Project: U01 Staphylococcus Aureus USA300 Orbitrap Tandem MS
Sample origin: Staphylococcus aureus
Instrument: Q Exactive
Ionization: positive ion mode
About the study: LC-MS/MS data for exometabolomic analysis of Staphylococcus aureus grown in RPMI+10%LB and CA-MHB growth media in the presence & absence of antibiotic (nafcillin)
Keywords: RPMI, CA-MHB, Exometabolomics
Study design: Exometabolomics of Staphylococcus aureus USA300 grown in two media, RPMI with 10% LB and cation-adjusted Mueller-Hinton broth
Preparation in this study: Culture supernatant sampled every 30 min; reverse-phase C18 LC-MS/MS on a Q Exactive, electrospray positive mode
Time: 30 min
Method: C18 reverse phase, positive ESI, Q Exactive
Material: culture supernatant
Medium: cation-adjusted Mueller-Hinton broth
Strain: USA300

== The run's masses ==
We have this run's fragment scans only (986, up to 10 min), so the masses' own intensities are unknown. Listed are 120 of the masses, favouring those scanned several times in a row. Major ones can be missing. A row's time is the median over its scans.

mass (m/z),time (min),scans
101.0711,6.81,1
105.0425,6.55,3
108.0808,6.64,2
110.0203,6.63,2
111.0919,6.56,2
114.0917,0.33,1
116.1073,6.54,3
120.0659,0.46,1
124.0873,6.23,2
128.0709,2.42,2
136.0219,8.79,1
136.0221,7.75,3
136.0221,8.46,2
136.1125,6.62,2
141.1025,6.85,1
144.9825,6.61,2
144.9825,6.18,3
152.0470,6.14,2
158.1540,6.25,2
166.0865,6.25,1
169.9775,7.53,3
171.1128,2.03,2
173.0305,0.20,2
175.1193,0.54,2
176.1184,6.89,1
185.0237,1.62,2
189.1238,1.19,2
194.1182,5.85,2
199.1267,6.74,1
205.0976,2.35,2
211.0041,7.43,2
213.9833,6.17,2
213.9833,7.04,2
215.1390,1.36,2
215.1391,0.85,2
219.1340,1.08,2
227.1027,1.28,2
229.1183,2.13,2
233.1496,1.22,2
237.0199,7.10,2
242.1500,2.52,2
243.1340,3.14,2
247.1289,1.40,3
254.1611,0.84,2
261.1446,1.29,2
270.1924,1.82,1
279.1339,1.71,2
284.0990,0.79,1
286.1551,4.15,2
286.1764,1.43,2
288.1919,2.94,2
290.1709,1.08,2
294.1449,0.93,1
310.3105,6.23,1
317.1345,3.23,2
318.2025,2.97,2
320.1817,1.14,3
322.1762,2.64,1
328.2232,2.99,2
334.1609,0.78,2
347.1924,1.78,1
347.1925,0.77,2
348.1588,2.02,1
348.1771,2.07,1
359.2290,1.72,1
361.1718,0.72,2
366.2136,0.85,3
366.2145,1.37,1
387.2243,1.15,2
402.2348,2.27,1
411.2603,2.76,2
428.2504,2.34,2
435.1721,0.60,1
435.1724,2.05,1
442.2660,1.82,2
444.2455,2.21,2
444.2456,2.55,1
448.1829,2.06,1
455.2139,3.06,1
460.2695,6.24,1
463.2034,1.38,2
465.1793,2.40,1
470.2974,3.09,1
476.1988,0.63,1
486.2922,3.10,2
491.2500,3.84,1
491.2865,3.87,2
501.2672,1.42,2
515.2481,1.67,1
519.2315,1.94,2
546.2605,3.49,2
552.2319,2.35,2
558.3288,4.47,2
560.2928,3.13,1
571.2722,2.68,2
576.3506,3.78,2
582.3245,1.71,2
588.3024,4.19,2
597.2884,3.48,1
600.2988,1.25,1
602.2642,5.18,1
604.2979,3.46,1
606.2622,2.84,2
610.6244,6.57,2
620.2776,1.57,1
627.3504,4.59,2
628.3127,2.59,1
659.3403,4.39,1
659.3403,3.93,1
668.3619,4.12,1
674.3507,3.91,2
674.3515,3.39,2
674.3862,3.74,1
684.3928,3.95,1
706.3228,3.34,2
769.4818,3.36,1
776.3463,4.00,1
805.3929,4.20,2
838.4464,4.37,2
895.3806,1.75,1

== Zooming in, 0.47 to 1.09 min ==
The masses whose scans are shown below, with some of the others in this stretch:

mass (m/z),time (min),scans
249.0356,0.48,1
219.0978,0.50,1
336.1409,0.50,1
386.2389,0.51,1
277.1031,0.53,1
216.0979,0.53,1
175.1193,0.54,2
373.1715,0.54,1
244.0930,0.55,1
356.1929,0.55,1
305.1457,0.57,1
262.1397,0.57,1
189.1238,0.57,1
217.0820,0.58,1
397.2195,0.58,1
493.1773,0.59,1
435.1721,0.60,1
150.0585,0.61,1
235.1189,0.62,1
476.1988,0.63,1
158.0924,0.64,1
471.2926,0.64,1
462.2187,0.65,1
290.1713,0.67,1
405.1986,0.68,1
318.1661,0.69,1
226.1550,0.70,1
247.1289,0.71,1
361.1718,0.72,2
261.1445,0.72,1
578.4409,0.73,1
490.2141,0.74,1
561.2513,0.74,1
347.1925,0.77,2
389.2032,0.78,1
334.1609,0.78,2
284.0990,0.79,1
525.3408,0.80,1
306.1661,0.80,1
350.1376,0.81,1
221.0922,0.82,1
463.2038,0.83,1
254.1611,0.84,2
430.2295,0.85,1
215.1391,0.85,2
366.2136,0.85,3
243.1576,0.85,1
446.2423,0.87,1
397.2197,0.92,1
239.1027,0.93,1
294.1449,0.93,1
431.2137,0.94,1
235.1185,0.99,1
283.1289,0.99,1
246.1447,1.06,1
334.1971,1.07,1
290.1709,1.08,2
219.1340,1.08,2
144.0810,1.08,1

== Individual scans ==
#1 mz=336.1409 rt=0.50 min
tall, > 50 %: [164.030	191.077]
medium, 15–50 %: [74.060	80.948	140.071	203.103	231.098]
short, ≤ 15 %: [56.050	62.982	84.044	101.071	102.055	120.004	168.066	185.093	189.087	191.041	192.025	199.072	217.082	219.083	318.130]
The ion is C12H22N3O8+. Estimated probability 1.00. Likely class: Polypeptides.
Assigned peaks: 231.098: C9H15N2O5+ | 217.082: C8H13N2O5+ | 203.103: C8H15N2O4+ | 185.093: C8H13N2O3+ | 168.066: C8H10NO3+ | 164.030: C3H6N3O5+ | 140.071: C7H10NO2+ | 102.055: C4H8NO2+ | 101.071: C4H9N2O+ | 84.044: C4H6NO+ | 74.060: C3H8NO+

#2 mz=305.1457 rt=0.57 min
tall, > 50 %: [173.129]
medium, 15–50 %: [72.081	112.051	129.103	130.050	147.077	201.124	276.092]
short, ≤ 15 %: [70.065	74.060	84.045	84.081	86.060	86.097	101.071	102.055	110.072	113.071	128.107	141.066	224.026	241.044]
Best ion formula, uncertain: C11H21N4O6+. Estimated probability 0.83.
Structure candidates for C11H20N4O6 [M+H]+, most likely first: Thr-Gly-Gln, CC(O)C(N)C(=O)NCC(=O)NC(CCC(N)=O)C(=O)O (7%) | Gly-Thr-Gln, CC(O)C(NC(=O)CN)C(=O)NC(CCC(N)=O)C(=O)O (6%) | Ser-Ala-Gln, CC(NC(=O)C(N)CO)C(=O)NC(CCC(N)=O)C(=O)O (4%) | not listed (83%)
Assigned peaks: 201.124: C9H17N2O3+ | 173.129: C8H17N2O2+ | 147.077: C5H11N2O3+ | 141.066: C6H9N2O2+ | 130.050: C5H8NO3+ | 129.103: C6H13N2O+ | 128.107: C7H14NO+ | 113.071: C5H9N2O+ | 112.051: C4H6N3O+ | 110.072: C5H8N3+ | 102.055: C4H8NO2+ | 101.071: C4H9N2O+ | 86.097: C5H12N+ | 86.060: C4H8NO+ | 84.081: C5H10N+ | 84.045: C4H6NO+ | 74.060: C3H8NO+ | 72.081: C4H10N+ | 70.065: C4H8N+

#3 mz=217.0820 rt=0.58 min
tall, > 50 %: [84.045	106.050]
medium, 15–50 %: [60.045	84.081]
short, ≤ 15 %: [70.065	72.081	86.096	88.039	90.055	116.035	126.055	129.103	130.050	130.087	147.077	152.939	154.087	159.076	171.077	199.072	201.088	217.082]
Ion C8H13N2O5+, likely [M+H]+ of C8H12N2O5; structure open. Estimated probability 0.85.
Structure candidates, most likely first: O=C1CCC(C(=O)NC(CO)C(=O)O)N1 as [M+H]+ (43%) | H-glu-ser-oh, NC(CCC(=O)O)C(=O)NC(CO)C(=O)O as [M+H-H2O]+ (7%) | not listed (50%)
Assigned peaks: 217.082: precursor | 199.072: C8H11N2O4+ (H2O lost) | 171.077: C7H11N2O3+ (CH2O2 lost) | 159.076: C6H11N2O3+ (C2H2O2 lost) | 147.077: C5H11N2O3+ (C3H2O2 lost) | 130.087: C6H12NO2+ (C2HNO3 lost) | 130.050: C5H8NO3+ (C3H5NO2 lost) | 129.103: C6H13N2O+ (C2O4 lost) | 126.055: C6H8NO2+ (C2H5NO3 lost) | 116.035: C4H6NO3+ | 106.050: C3H8NO3+ | 88.039: C3H6NO2+ | 86.096: C5H12N+ | 84.081: C5H10N+ | 84.045: C4H6NO+ | 72.081: C4H10N+ | 70.065: C4H8N+ | 60.045: C2H6NO+

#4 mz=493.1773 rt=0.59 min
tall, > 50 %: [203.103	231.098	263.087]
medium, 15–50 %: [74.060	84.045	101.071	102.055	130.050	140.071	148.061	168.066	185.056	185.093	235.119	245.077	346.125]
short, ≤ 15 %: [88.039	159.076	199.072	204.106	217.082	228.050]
Ion C18H29N4O12+, likely [M+H]+ of C18H28N4O12; structure open. Estimated probability 0.98.
Structure candidates for C18H28N4O12 [M+H]+, most likely first: CC(O)C(N)C(=O)NC(CCC(=O)O)C(=O)NC(CC(=O)O)C(=O)NC(CCC(=O)O)C(=O)O (in silico) (18%) | not listed (82%)
Assigned peaks: 346.125: C13H20N3O8+ | 263.087: C9H15N2O7+ | 245.077: C9H13N2O6+ | 231.098: C9H15N2O5+ | 228.050: C9H10NO6+ | 217.082: C8H13N2O5+ | 203.103: C8H15N2O4+ | 199.072: C8H11N2O4+ | 185.093: C8H13N2O3+ | 185.056: C7H9N2O4+ | 168.066: C8H10NO3+ | 159.076: C6H11N2O3+ | 148.061: C5H10NO4+ | 140.071: C7H10NO2+ | 130.050: C5H8NO3+ | 102.055: C4H8NO2+ | 101.071: C4H9N2O+ | 88.039: C3H6NO2+ | 84.045: C4H6NO+ | 74.060: C3H8NO+

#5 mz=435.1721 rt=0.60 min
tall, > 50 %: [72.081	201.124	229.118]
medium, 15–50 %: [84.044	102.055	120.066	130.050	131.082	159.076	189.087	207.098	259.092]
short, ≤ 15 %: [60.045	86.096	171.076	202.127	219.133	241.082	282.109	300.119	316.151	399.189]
Ion C16H27N4O10+, likely [M+H]+ of C16H26N4O10; structure open. Estimated probability 0.98.
Assigned peaks: 316.151: C13H22N3O6+ | 300.119: C12H18N3O6+ | 282.109: C12H16N3O5+ | 259.092: C10H15N2O6+ | 241.082: C10H13N2O5+ | 229.118: C10H17N2O4+ | 219.133: C9H19N2O4+ | 207.098: C7H15N2O5+ | 201.124: C9H17N2O3+ | 189.087: C7H13N2O4+ | 171.076: C7H11N2O3+ | 159.076: C6H11N2O3+ | 131.082: C5H11N2O2+ | 130.050: C5H8NO3+ | 120.066: C4H10NO3+ | 102.055: C4H8NO2+ | 86.096: C5H12N+ | 84.044: C4H6NO+ | 72.081: C4H10N+ | 60.045: C2H6NO+

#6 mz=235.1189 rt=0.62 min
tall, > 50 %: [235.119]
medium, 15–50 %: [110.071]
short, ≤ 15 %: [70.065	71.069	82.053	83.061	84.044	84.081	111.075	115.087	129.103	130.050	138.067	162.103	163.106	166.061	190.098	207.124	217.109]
[M+H]+ of Cyclo(his-pro) (C11H14N4O2); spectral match. O=C1NC(Cc2cnc[nH]2)C(=O)N2CCCC12.
Assigned peaks: 235.119: precursor | 217.109: C11H13N4O+ (H2O lost) | 207.124: C10H15N4O+ (CO lost) | 190.098: C10H12N3O+ (CH3NO lost) | 166.061: C7H8N3O2+ (C4H7N lost) | 162.103: C9H12N3+ (C2H3NO2 lost) | 138.067: C6H8N3O+ (C5H7NO lost) | 110.071: C5H8N3+ | 70.065: C4H8N+

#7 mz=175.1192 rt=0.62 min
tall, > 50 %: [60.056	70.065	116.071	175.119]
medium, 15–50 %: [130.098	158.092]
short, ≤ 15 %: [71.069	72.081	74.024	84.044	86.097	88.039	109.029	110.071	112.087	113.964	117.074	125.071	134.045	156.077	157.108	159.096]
[M+H]+ of Arginine (C6H14N4O2); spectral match. N=C(N)NCCCC(N)C(=O)O.
Assigned peaks: 175.119: precursor | 158.092: C6H12N3O2+ (NH3 lost) | 157.108: C6H13N4O+ (H2O lost) | 130.098: C5H12N3O+ (CH3NO lost) | 116.071: C5H10NO2+ (CH5N3 lost) | 112.087: C5H10N3+ (CH5NO2 lost) | 72.081: C4H10N+ | 70.065: C4H8N+

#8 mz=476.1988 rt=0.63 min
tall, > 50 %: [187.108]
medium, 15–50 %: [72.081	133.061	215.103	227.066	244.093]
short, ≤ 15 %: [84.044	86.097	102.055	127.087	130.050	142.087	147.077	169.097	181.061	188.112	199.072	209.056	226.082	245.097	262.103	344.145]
Ion C18H30N5O10+, likely [M+H]+ of C18H29N5O10; structure open. Estimated probability 0.95.
Structure candidates for C18H29N5O10 [M+H]+, most likely first: CC(C)C(NC(=O)C(N)CC(=O)O)C(=O)NC(CCC(=O)O)C(=O)NC(CC(N)=O)C(=O)O (in silico) (19%) | not listed (81%)
Assigned peaks: 344.145: C14H22N3O7+ | 262.103: C9H16N3O6+ | 244.093: C9H14N3O5+ | 227.066: C9H11N2O5+ | 226.082: C9H12N3O4+ | 215.103: C9H15N2O4+ | 209.056: C9H9N2O4+ | 199.072: C8H11N2O4+ | 187.108: C8H15N2O3+ | 181.061: C8H9N2O3+ | 169.097: C8H13N2O2+ | 147.077: C5H11N2O3+ | 142.087: C7H12NO2+ | 133.061: C4H9N2O3+ | 130.050: C5H8NO3+ | 127.087: C6H11N2O+ | 102.055: C4H8NO2+ | 86.097: C5H12N+ | 84.044: C4H6NO+ | 72.081: C4H10N+

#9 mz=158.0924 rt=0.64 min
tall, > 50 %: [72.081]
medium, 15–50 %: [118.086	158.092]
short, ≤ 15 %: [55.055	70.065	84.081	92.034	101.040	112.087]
The ion is C6H12N3O2+. Estimated probability 1.00.
Assigned peaks: 158.092: precursor | 118.086: C5H12NO2+ (CN2 lost) | 112.087: C5H10N3+ (CH2O2 lost) | 72.081: C4H10N+ (C2H2N2O2 lost)

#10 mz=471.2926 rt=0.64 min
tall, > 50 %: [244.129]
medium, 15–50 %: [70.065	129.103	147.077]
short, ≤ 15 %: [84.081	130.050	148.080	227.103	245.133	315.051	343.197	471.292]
The ion is C21H39N6O6+. Estimated probability 1.00.
Assigned peaks: 471.292: precursor | 244.129: C10H18N3O4+ | 227.103: C10H15N2O4+ | 147.077: C5H11N2O3+ | 130.050: C5H8NO3+ | 129.103: C6H13N2O+ | 84.081: C5H10N+ | 70.065: C4H8N+

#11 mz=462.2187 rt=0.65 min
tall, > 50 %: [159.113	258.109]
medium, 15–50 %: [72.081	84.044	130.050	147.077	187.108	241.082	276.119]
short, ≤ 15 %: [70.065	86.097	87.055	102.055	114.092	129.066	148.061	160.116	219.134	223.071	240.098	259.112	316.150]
Ion C18H32N5O9+, likely [M+H]+ of C18H31N5O9; structure open. Estimated probability 0.99.
Structure candidates for C18H31N5O9 [M+H]+, most likely first: CC(C)C(NC(=O)C(N)CO)C(=O)NC(CCC(=O)O)C(=O)NC(CCC(N)=O)C(=O)O (in silico) (13%) | not listed (87%)
Assigned peaks: 316.150: C13H22N3O6+ | 276.119: C10H18N3O6+ | 258.109: C10H16N3O5+ | 241.082: C10H13N2O5+ | 240.098: C10H14N3O4+ | 223.071: C10H11N2O4+ | 219.134: C9H19N2O4+ | 187.108: C8H15N2O3+ | 159.113: C7H15N2O2+ | 148.061: C5H10NO4+ | 147.077: C5H11N2O3+ | 130.050: C5H8NO3+ | 129.066: C5H9N2O2+ | 114.092: C6H12NO+ | 102.055: C4H8NO2+ | 87.055: C3H7N2O+ | 86.097: C5H12N+ | 84.044: C4H6NO+ | 72.081: C4H10N+ | 70.065: C4H8N+

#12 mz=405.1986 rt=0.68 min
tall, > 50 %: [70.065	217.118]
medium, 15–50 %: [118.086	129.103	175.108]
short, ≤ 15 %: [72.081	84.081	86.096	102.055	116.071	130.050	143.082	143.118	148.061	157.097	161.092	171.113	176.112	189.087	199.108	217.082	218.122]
Ion C16H29N4O8+, likely [M+H]+ of C16H28N4O8; structure open. Estimated probability 0.95.
Structure candidates for C16H28N4O8 [M+H]+, most likely first: CC(O)C(NC(=O)C1CCCN1C(=O)C(NC(=O)C(N)CO)C(C)O)C(=O)O (in silico) (18%) | not listed (82%)
Assigned peaks: 217.118: C9H17N2O4+ | 217.082: C8H13N2O5+ | 175.108: C7H15N2O3+ | 161.092: C6H13N2O3+ | 143.118: C7H15N2O+ | 143.082: C6H11N2O2+ | 129.103: C6H13N2O+ | 118.086: C5H12NO2+ | 116.071: C5H10NO2+ | 72.081: C4H10N+ | 70.065: C4H8N+

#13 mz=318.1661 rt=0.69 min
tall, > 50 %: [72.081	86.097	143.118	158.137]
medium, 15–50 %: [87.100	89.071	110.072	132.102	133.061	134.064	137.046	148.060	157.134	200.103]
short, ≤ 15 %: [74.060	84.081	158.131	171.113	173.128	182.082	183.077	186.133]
Ion C13H24N3O6+, likely [M+H]+ of C13H23N3O6; structure open. Estimated probability 1.00.
Assigned peaks: 200.103: C8H14N3O3+ | 183.077: C8H11N2O3+ | 182.082: C9H12NO3+ | 173.128: C8H17N2O2+ | 171.113: C8H15N2O2+ | 157.134: C8H17N2O+ | 148.060: C5H10NO4+ | 143.118: C7H15N2O+ | 133.061: C4H9N2O3+ | 132.102: C6H14NO2+ | 110.072: C5H8N3+ | 89.071: C3H9N2O+ | 86.097: C5H12N+ | 84.081: C5H10N+ | 74.060: C3H8NO+ | 72.081: C4H10N+

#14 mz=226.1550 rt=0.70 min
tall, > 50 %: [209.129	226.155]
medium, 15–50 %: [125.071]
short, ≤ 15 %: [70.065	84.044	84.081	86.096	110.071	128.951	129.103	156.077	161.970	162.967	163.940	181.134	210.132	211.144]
Ion C11H20N3O2+, likely [M+H]+ of C11H19N3O2; structure open. Estimated probability 0.95.
Structure candidates for C11H19N3O2 [M+H]+, most likely first: NCCCCC1NC(=O)C2CCCN2C1=O (40%) | not listed (60%)
Assigned peaks: 226.155: precursor | 209.129: C11H17N2O2+ (NH3 lost) | 181.134: C10H17N2O+ (CH3NO lost) | 156.077: C6H10N3O2+ (C5H10 lost) | 125.071: C6H9N2O+ | 110.071: C5H8N3+ | 86.096: C5H12N+ | 84.081: C5H10N+ | 84.044: C4H6NO+ | 70.065: C4H8N+

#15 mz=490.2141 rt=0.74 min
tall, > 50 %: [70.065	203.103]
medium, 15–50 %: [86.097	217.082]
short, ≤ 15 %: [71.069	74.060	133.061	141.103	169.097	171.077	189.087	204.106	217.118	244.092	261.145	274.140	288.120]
Ion C19H32N5O10+, likely [M+H]+ of C19H31N5O10; structure open. Estimated probability 0.97.
Assigned peaks: 274.140: C11H20N3O5+ | 261.145: C11H21N2O5+ | 217.118: C9H17N2O4+ | 217.082: C8H13N2O5+ | 203.103: C8H15N2O4+ | 189.087: C7H13N2O4+ | 171.077: C7H11N2O3+ | 141.103: C7H13N2O+ | 133.061: C4H9N2O3+ | 86.097: C5H12N+ | 74.060: C3H8NO+ | 70.065: C4H8N+

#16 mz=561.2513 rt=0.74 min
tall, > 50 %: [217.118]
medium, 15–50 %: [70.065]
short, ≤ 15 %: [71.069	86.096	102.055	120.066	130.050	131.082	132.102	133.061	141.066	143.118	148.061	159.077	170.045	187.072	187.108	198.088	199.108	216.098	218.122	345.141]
Ion C22H37N6O11+, likely [M+H]+ of C22H36N6O11; structure open. Estimated probability 0.97. Likely class: Polypeptides.
Assigned peaks: 217.118: C9H17N2O4+ | 216.098: C8H14N3O4+ | 199.108: C9H15N2O3+ | 198.088: C8H12N3O3+ | 187.072: C7H11N2O4+ | 159.077: C6H11N2O3+ | 141.066: C6H9N2O2+ | 133.061: C4H9N2O3+ | 131.082: C5H11N2O2+ | 102.055: C4H8NO2+ | 86.096: C5H12N+ | 70.065: C4H8N+

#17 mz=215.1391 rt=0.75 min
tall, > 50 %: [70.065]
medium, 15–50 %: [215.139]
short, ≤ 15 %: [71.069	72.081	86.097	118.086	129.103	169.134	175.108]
The ion is C10H19N2O3+. Estimated probability 1.00. Likely class: Carboxylic acids and derivatives.
Assigned peaks: 215.139: precursor | 129.103: C6H13N2O+ (C4H6O2 lost) | 118.086: C5H12NO2+ (C5H7NO lost) | 70.065: C4H8N+

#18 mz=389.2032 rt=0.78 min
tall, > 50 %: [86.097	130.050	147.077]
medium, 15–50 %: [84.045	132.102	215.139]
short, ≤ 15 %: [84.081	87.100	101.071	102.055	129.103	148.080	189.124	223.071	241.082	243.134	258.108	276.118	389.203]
Ion C16H29N4O7+, likely [M+H]+ of C16H28N4O7; structure open. Estimated probability 0.99.
Structure candidates for C16H28N4O7 [M+H]+, most likely first: Leu-Glu-Gln, CC(C)CC(N)C(=O)NC(CCC(=O)O)C(=O)NC(CCC(N)=O)C(=O)O (9%) | Ile-Glu-Gln, CCC(C)C(N)C(=O)NC(CCC(=O)O)C(=O)NC(CCC(N)=O)C(=O)O (6%) | not listed (85%)
Assigned peaks: 389.203: precursor | 258.108: C10H16N3O5+ | 243.134: C11H19N2O4+ | 241.082: C10H13N2O5+ | 215.139: C10H19N2O3+ | 189.124: C8H17N2O3+ | 147.077: C5H11N2O3+ | 132.102: C6H14NO2+ | 130.050: C5H8NO3+ | 102.055: C4H8NO2+ | 101.071: C4H9N2O+ | 86.097: C5H12N+ | 84.081: C5H10N+ | 84.045: C4H6NO+

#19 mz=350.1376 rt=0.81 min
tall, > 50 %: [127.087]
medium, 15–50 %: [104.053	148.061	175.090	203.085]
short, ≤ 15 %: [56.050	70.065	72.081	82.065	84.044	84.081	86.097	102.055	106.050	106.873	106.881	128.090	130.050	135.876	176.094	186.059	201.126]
Ion C13H24N3O6S+, likely [M+H]+ of C13H23N3O6S; structure open. Estimated probability 0.98. Likely class: Polypeptides.
Structure candidates for C13H23N3O6S [M+H]+, most likely first: Ala-Met-Glu, CSCCC(NC(=O)C(C)N)C(=O)NC(CCC(=O)O)C(=O)O (44%) | not listed (56%)
Assigned peaks: 203.085: C8H15N2O2S+ | 175.090: C7H15N2OS+ | 148.061: C5H10NO4+ | 130.050: C5H8NO3+ | 127.087: C6H11N2O+ | 104.053: C4H10NS+ | 102.055: C4H8NO2+ | 86.097: C5H12N+ | 84.044: C4H6NO+ | 82.065: C5H8N+ | 56.050: C3H6N+

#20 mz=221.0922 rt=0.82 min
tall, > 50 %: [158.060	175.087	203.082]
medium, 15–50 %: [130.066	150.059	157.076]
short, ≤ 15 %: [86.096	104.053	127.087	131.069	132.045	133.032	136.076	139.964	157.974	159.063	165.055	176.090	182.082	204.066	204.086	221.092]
Ion C11H13N2O3+, likely [M+H]+ of C11H12N2O3; structure open. Estimated probability 0.95.
Structure candidates for C11H12N2O3 [M+H]+, most likely first: Oxindolylalanine, NC(CC1C(=O)Nc2ccccc21)C(=O)O (38%) | 2-amino-3-(3-hydroxyindol-3-yl)propanoic acid, NC(CC1(O)C=Nc2ccccc21)C(=O)O (6%) | O=CC1CC2(O)c3ccccc3NC2(O)N1 (4%) | not listed (52%)
Assigned peaks: 221.092: precursor | 203.082: C11H11N2O2+ (H2O lost) | 175.087: C10H11N2O+ (CH2O2 lost) | 165.055: C9H9O3+ (C2H4N2 lost) | 158.060: C10H8NO+ (CH5NO2 lost) | 157.076: C10H9N2+ (CH2O2 + H2O lost) | 136.076: C8H10NO+ (C3H3NO2 lost) | 132.045: C8H6NO+ (C3H7NO2 lost) | 130.066: C9H8N+ (C2H5NO3 lost)

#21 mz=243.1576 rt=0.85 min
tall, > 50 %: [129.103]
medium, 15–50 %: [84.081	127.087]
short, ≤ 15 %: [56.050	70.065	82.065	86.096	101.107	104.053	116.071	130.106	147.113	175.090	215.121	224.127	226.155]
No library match. No formula scored well. Fragments with one fitting formula: 86.096 C5H12N+, 84.081 C5H10N+, 70.065 C4H8N+. Possible markers: 84.081 (lysine or pipecolate immonium).

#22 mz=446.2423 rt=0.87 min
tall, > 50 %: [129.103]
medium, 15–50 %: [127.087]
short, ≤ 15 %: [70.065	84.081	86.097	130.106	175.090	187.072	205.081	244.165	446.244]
Best ion formula, uncertain: C19H36N5O5S+. Estimated probability 0.51.
Assigned peaks: 446.244: precursor | 244.165: C11H22N3O3+ | 187.072: C7H11N2O4+ | 175.090: C7H15N2OS+ | 129.103: C6H13N2O+ | 127.087: C6H11N2O+ | 86.097: C5H12N+ | 84.081: C5H10N+

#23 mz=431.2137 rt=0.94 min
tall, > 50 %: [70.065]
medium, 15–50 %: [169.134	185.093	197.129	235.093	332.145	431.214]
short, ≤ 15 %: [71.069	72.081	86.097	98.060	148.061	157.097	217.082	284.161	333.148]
Ion C18H31N4O8+, likely [M+H]+ of C18H30N4O8; structure open. Estimated probability 1.00. Likely class: Polypeptides.
Structure candidates for C18H30N4O8 [M+H]+, most likely first: CC(C)C(N)C(=O)N1CCCC1C(=O)NC(CO)C(=O)NC(CCC(=O)O)C(=O)O (in silico) (20%) | not listed (80%)
Assigned peaks: 431.214: precursor | 332.145: C13H22N3O7+ (C5H9NO lost) | 235.093: C8H15N2O6+ | 217.082: C8H13N2O5+ | 197.129: C10H17N2O2+ | 185.093: C8H13N2O3+ | 169.134: C9H17N2O+ | 157.097: C7H13N2O2+ | 148.061: C5H10NO4+ | 86.097: C5H12N+ | 72.081: C4H10N+ | 70.065: C4H8N+

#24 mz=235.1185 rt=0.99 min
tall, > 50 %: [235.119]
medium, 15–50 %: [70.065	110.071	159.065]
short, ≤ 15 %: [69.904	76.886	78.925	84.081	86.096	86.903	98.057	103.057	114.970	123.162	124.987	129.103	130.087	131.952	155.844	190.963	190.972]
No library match. No formula scored well. Fragments with one fitting formula: 129.103 C6H13N2O+, 110.071 C5H8N3+, 86.096 C5H12N+, 84.081 C5H10N+, 70.065 C4H8N+. Possible markers: 110.071 (histidine immonium), 86.096 (leucine or isoleucine immonium), 84.081 (lysine or pipecolate immonium).

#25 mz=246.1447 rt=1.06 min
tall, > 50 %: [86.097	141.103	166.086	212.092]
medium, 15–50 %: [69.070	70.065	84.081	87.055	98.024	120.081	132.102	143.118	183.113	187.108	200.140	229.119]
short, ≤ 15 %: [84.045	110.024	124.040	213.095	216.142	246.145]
Ion C10H20N3O4+, likely [M+H]+ of C10H19N3O4; structure open. Estimated probability 0.96.
Structure candidates for C10H19N3O4 [M+H]+, most likely first: Asparaginyl-Isoleucine, CCC(C)C(NC(=O)C(N)CC(N)=O)C(=O)O (18%) | Asn-Leu, CC(C)CC(NC(=O)C(N)CC(N)=O)C(=O)O (4%) | not listed (78%)
Assigned peaks: 246.145: precursor | 229.119: C10H17N2O4+ (NH3 lost) | 200.140: C9H18N3O2+ (CH2O2 lost) | 187.108: C8H15N2O3+ (C2H5NO lost) | 183.113: C9H15N2O2+ (CH5NO2 lost) | 166.086: C9H12NO2+ | 143.118: C7H15N2O+ | 141.103: C7H13N2O+ | 132.102: C6H14NO2+ | 124.040: C6H6NO2+ | 120.081: C8H10N+ | 110.024: C5H4NO2+ | 98.024: C4H4NO2+ | 87.055: C3H7N2O+ | 86.097: C5H12N+ | 84.081: C5H10N+ | 84.045: C4H6NO+ | 70.065: C4H8N+ | 69.070: C5H9+

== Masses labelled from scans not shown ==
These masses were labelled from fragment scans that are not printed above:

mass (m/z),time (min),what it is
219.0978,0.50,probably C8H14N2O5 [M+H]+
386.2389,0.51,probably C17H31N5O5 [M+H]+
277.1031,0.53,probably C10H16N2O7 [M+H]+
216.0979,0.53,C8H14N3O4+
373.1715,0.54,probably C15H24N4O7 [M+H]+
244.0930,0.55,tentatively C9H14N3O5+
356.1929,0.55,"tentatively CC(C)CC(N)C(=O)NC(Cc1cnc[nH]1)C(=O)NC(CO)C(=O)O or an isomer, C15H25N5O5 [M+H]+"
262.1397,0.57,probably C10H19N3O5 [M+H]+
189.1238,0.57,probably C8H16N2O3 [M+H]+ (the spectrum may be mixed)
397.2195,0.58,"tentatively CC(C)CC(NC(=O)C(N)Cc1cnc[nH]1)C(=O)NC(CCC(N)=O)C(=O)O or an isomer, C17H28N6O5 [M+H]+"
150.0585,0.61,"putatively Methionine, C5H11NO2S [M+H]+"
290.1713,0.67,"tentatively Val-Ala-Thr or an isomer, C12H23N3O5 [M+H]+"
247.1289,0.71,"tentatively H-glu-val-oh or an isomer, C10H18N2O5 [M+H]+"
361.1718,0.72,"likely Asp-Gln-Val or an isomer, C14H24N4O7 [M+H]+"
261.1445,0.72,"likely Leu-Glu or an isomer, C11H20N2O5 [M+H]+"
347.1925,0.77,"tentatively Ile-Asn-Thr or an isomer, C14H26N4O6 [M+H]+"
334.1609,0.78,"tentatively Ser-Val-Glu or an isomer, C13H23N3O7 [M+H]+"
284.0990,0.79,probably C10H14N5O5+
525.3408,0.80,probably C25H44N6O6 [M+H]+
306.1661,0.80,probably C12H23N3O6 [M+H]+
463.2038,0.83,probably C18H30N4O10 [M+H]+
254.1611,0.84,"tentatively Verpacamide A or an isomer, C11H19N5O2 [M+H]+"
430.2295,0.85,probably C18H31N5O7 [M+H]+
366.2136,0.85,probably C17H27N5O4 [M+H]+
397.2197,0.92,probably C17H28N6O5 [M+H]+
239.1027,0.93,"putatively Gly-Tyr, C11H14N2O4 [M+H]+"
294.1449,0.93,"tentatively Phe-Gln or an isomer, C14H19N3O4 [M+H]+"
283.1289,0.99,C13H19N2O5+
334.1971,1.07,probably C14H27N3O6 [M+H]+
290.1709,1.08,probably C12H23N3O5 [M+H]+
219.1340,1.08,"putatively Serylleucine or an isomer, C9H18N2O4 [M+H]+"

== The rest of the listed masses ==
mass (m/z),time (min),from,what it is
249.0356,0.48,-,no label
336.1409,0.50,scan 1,C12H22N3O8+
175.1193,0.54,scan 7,"putatively Arginine, C6H14N4O2 [M+H]+"
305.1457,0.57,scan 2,tentatively C11H21N4O6+
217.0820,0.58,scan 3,probably C8H12N2O5 [M+H]+
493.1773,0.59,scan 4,probably C18H28N4O12 [M+H]+
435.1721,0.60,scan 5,probably C16H26N4O10 [M+H]+
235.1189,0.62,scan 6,"putatively Cyclo(his-pro), C11H14N4O2 [M+H]+"
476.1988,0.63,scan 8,probably C18H29N5O10 [M+H]+
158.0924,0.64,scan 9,C6H12N3O2+
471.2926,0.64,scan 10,C21H39N6O6+
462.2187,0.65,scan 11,probably C18H31N5O9 [M+H]+
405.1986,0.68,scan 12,probably C16H28N4O8 [M+H]+
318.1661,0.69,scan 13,probably C13H23N3O6 [M+H]+
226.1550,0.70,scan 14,probably C11H19N3O2 [M+H]+
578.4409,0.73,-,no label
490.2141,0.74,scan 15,probably C19H31N5O10 [M+H]+
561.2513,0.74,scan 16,probably C22H36N6O11 [M+H]+
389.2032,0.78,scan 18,probably C16H28N4O7 [M+H]+
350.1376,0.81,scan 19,probably C13H23N3O6S [M+H]+
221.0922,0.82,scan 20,probably C11H12N2O3 [M+H]+
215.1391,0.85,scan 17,C10H19N2O3+
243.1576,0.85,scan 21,no label
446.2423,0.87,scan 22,tentatively C19H36N5O5S+
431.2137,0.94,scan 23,probably C18H30N4O8 [M+H]+
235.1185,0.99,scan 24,no label
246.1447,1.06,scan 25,probably C10H19N3O4 [M+H]+
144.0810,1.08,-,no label